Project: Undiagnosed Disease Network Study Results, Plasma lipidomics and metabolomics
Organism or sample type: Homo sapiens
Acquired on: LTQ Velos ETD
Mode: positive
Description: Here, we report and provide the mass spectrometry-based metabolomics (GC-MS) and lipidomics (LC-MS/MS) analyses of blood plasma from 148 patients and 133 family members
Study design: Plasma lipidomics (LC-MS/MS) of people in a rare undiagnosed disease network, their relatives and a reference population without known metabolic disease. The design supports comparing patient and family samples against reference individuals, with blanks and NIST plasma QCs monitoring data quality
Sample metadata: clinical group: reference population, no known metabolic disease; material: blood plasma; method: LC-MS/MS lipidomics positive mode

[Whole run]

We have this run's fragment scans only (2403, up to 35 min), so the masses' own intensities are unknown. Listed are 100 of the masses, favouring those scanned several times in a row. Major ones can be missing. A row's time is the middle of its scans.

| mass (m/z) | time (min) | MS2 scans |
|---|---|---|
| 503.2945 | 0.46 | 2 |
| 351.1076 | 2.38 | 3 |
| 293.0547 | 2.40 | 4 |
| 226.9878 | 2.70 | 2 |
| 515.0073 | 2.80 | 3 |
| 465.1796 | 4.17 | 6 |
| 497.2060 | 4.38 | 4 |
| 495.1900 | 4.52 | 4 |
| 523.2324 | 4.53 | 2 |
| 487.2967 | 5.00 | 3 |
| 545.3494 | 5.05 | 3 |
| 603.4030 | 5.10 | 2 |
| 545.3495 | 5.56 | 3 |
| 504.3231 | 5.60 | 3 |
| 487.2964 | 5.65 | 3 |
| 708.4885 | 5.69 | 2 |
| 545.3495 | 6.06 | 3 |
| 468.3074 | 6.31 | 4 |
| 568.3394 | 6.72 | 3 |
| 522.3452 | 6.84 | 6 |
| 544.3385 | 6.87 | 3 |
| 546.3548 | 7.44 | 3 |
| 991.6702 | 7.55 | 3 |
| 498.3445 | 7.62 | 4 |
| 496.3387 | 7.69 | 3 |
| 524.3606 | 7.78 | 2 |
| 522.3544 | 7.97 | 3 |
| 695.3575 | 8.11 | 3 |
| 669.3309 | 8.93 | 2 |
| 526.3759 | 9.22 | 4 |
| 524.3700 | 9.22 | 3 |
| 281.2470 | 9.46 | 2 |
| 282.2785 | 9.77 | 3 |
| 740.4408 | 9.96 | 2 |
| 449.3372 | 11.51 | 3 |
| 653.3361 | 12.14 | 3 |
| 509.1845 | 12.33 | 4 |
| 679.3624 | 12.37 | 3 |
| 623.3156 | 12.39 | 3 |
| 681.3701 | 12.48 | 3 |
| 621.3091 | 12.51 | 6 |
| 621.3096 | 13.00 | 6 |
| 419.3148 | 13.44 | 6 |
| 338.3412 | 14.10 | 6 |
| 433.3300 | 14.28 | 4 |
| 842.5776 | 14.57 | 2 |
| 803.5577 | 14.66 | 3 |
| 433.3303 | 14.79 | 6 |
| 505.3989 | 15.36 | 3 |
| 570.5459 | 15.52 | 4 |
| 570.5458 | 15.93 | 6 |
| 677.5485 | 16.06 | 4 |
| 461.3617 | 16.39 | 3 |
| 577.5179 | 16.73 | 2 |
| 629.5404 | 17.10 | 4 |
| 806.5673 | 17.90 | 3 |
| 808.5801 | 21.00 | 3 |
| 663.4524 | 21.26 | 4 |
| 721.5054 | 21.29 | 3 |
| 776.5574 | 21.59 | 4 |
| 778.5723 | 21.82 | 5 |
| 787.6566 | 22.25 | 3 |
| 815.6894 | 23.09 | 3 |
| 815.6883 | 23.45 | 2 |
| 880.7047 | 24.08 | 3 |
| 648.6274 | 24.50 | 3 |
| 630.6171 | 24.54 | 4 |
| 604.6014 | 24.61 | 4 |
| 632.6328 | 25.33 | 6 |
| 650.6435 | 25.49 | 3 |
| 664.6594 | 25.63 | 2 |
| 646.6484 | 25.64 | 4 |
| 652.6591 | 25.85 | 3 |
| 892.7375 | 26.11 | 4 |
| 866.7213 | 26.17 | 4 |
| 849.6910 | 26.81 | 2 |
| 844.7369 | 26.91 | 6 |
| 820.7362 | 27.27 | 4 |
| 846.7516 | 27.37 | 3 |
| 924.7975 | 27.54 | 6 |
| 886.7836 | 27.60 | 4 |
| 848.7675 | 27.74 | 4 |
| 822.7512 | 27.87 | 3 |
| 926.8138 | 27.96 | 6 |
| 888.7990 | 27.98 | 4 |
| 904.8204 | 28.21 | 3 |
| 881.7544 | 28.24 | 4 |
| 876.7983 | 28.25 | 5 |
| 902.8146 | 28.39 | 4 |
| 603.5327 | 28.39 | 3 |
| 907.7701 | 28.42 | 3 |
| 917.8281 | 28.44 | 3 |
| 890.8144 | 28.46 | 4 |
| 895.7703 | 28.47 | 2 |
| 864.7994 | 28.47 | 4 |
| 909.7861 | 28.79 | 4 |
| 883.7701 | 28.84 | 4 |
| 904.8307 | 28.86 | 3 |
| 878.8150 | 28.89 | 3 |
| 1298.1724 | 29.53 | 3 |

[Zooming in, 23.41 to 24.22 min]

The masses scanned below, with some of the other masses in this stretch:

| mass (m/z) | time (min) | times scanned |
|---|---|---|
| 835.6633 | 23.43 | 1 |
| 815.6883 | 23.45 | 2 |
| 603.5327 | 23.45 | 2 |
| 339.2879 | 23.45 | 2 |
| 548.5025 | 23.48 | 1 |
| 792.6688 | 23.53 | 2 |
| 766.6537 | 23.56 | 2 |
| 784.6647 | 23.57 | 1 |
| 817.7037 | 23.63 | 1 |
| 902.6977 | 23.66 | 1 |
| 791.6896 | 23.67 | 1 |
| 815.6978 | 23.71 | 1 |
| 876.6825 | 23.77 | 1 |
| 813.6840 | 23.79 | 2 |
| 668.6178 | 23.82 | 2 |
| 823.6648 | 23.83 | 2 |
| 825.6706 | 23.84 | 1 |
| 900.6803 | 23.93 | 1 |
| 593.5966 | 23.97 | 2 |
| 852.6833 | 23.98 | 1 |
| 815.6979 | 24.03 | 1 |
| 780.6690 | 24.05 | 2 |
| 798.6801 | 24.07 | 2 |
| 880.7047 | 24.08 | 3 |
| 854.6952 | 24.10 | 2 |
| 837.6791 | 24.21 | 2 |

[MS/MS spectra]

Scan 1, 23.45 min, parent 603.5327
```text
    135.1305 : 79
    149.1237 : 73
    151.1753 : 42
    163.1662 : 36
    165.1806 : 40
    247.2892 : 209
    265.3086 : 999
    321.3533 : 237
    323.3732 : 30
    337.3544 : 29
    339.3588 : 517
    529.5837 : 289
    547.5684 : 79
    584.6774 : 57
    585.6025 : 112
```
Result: Best ion formula, uncertain: C39H71O4+. This scan alone may not settle the call.

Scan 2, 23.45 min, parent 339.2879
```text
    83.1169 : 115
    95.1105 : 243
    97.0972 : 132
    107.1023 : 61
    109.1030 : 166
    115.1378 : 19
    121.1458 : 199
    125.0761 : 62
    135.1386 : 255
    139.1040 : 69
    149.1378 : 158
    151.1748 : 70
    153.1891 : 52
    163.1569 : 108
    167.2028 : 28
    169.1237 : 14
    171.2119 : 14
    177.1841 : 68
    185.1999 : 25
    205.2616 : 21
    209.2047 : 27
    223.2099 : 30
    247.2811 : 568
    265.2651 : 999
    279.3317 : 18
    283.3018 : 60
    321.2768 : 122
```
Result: Best ion formula, uncertain: C21H39O3+. This scan alone may not settle the call.

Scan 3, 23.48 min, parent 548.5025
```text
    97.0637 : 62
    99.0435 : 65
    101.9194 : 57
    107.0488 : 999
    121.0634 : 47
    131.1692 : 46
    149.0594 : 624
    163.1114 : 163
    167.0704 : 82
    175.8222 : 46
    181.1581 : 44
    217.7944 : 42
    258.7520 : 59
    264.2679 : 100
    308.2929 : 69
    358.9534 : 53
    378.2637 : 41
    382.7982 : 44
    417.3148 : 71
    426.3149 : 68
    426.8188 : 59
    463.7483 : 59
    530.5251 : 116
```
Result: Likely Irganox 1076, CCCCCCCCCCCCCCCCCCOC(=O)CCc1cc(C(C)(C)C)c(O)c(C(C)(C)C)c1 or a close isomer (C35H62O3, [M+NH4]+). Likely class: Fatty Acyls.
Fragment ions:
  m/z 97.0637 C6H9O+
  m/z 99.0435 C5H7O2+
  m/z 107.0488 C7H7O+
  m/z 149.0594 C9H9O2+
  m/z 163.1114 C11H15O+
  m/z 167.0704 C9H11O3+
  m/z 181.1581 C12H21O+
  m/z 264.2679 C18H34N+
  m/z 308.2929 C20H38NO+
Ranked candidates for C35H62O3 [M+NH4]+:
  38% Irganox 1076, CCCCCCCCCCCCCCCCCCOC(=O)CCc1cc(C(C)(C)C)c(O)c(C(C)(C)C)c1
  13% docosyl 3-(3-tert-butyl-4-hydroxyphenyl)propanoate, CCCCCCCCCCCCCCCCCCCCCCOC(=O)CCc1ccc(O)c(C(C)(C)C)c1
  7% hexacosyl 3-(4-hydroxyphenyl)propanoate, CCCCCCCCCCCCCCCCCCCCCCCCCCOC(=O)CCc1ccc(O)cc1
  4% CCCCCCCCCCCCCCC(CCC)OC(=O)CCc1cc(C(C)(C)C)c(O)c(C(C)(C)C)c1
  4% CCCCCCCCCCCC(CCCCCC)OC(=O)CCc1cc(C(C)(C)C)c(O)c(C(C)(C)C)c1
  34% something else

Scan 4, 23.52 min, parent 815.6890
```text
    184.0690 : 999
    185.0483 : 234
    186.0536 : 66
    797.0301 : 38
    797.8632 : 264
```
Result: Best ion formula, uncertain: C47H94N2O6P+. The selected precursor is its M+2 isotope peak.

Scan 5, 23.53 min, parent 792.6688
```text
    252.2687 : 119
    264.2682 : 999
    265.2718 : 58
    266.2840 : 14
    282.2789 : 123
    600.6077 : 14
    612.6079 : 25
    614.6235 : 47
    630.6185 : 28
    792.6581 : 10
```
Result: Probably HexCer 42:2;O2, C48H91NO8, as [M+H-H2O]+.
Fragment ions:
  m/z 252.2687 C17H34N+
  m/z 264.2682 C18H34N+
  m/z 282.2789 C18H36NO+
  m/z 614.6235 C42H80NO+ (C6H10O6 lost)

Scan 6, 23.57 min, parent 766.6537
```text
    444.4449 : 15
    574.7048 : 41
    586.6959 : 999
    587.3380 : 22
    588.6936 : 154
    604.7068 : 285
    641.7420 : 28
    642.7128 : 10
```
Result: Composition C46H88NO7+; not identified further. This scan alone may not settle the call. Some main peaks are unassigned, so the spectrum may be mixed.

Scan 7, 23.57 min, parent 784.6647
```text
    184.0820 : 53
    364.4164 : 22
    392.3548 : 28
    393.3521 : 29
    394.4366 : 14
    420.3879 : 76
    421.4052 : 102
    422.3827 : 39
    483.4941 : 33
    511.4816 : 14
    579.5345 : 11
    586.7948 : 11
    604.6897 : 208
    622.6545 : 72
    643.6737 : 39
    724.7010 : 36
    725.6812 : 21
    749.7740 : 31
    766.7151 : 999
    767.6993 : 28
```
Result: Best ion formula, uncertain: C46H90NO8+. This scan alone may not settle the call. Some main peaks are unassigned, so the spectrum may be mixed.

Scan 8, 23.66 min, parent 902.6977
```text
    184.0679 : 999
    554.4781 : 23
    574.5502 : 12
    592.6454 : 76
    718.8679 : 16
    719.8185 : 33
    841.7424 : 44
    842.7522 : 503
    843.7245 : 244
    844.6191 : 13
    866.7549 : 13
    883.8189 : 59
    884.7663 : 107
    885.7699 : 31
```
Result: Best ion formula, uncertain: C54H97NO7P+. This scan alone may not settle the call. Some main peaks are unassigned, so the spectrum may be mixed.

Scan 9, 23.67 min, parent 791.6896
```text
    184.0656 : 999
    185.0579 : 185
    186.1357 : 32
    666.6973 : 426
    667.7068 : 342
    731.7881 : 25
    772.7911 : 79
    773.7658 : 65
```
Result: Best ion formula, uncertain: C45H94N2O6P+. The selected precursor is its M+2 isotope peak.

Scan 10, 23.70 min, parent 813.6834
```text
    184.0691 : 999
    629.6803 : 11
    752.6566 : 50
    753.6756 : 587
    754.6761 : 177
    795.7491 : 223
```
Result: Best ion formula, uncertain: C47H94N2O6P+.

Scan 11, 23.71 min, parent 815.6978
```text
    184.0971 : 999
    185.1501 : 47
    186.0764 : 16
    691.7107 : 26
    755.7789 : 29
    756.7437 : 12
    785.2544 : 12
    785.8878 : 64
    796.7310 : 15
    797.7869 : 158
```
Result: A weak lead: SM 42:1;O2, C47H96N2O6P, [M]+. This scan alone may not settle the call.
Fragment ions:
  m/z 184.0971 C9H14NO3+

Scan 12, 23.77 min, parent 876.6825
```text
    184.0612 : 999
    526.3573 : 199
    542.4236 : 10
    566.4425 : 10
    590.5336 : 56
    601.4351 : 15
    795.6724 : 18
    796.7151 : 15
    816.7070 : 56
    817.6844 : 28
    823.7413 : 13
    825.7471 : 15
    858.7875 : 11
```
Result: Likely formula C52H94NO7P ([M+H]+, ion C52H95NO7P+). This scan alone may not settle the call.
Fragment ions:
  m/z 184.0612 C8H10NO4+

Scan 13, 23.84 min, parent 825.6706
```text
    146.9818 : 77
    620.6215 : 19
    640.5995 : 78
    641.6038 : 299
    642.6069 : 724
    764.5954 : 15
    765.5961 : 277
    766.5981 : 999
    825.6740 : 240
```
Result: Probably SM 41:1;O2, C46H93N2O6P, as [M+Na]+. The selected precursor is its M+2 isotope peak.

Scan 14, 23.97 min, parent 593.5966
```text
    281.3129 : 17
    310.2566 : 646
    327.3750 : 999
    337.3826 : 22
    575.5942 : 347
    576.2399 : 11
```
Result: Best ion formula, uncertain: C38H77N2O2+. This scan alone may not settle the call.

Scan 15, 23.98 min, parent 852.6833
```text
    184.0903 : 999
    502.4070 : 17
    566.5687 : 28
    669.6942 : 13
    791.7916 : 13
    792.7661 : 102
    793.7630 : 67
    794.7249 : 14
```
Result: Best ion formula, uncertain: C50H95NO7P+. This scan alone may not settle the call.

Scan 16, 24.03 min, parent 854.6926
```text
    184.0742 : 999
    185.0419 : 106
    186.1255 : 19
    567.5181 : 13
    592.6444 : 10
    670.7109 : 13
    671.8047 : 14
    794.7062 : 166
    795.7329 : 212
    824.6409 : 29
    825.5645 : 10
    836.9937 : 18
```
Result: Best ion formula, uncertain: C50H95NO7P+. The selected precursor is its M+2 isotope peak.

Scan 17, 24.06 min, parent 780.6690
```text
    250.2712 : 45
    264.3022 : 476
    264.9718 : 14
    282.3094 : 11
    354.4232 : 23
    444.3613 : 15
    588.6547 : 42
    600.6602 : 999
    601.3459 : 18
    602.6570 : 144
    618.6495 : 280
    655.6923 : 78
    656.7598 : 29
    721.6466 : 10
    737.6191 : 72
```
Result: Composition C47H90NO7+; not identified further. This scan alone may not settle the call.

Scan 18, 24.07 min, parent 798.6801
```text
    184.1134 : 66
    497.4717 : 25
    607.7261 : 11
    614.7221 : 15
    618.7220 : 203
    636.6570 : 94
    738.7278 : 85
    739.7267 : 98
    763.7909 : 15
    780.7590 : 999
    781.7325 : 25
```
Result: Composition C47H92NO8+; not identified further. This scan alone may not settle the call. Some main peaks are unassigned, so the spectrum may be mixed.

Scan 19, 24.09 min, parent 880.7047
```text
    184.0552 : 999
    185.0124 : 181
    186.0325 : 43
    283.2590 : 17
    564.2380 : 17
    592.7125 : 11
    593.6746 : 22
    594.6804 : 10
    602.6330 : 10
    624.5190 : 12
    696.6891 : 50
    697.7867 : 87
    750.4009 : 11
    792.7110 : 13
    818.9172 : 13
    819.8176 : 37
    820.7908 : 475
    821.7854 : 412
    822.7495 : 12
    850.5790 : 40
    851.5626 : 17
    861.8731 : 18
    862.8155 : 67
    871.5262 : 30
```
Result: Best ion formula, uncertain: C52H97NO7P+. The selected precursor is its M+2 isotope peak.

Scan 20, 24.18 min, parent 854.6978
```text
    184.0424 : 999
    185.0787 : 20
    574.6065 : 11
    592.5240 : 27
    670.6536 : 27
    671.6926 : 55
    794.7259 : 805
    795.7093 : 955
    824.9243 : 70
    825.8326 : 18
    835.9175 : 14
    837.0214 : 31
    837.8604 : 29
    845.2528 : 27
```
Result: Best ion formula, uncertain: C50H97NO7P+.

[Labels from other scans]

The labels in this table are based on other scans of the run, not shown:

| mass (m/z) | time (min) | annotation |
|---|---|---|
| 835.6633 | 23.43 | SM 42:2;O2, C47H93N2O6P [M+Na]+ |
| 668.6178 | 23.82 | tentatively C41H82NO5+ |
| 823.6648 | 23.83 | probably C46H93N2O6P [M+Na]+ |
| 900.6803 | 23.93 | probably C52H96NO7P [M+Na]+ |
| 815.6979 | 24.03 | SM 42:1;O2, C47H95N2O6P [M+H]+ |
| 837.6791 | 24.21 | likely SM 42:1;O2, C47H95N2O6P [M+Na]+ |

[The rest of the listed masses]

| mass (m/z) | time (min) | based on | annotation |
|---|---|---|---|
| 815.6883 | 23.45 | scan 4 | perhaps an isotope peak of C47H94N2O6P+ |
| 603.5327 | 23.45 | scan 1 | tentatively C39H71O4+ |
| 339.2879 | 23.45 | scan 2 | tentatively C21H39O3+ |
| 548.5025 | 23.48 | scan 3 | likely Irganox 1076 or an isomer, C35H62O3 [M+NH4]+, usually a lab contaminant |
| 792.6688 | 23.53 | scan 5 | likely HexCer 42:2;O2, C48H91NO8 [M+H-H2O]+ |
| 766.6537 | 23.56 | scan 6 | probably C46H88NO7+ (the spectrum may be mixed) |
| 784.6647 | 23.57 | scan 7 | tentatively C46H90NO8+ (the spectrum may be mixed) |
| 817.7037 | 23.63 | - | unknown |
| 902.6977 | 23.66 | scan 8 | tentatively C54H97NO7P+ (the spectrum may be mixed) |
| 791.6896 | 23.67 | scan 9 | perhaps an isotope peak of C45H94N2O6P+ |
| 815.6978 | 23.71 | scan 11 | tentatively SM 42:1;O2, C47H96N2O6P [M]+ |
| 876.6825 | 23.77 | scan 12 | probably C52H94NO7P [M+H]+ |
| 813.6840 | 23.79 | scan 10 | tentatively C47H94N2O6P+ |
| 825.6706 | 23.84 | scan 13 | perhaps an isotope peak of C46H93N2NaO6P+ |
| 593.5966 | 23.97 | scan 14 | tentatively C38H77N2O2+ |
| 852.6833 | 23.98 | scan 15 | tentatively C50H95NO7P+ |
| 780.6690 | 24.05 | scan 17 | probably C47H90NO7+ |
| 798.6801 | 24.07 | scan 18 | probably C47H92NO8+ (the spectrum may be mixed) |
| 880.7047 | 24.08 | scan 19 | perhaps an isotope peak of C52H97NO7P+ |
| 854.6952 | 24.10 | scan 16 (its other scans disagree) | perhaps an isotope peak of C50H95NO7P+ |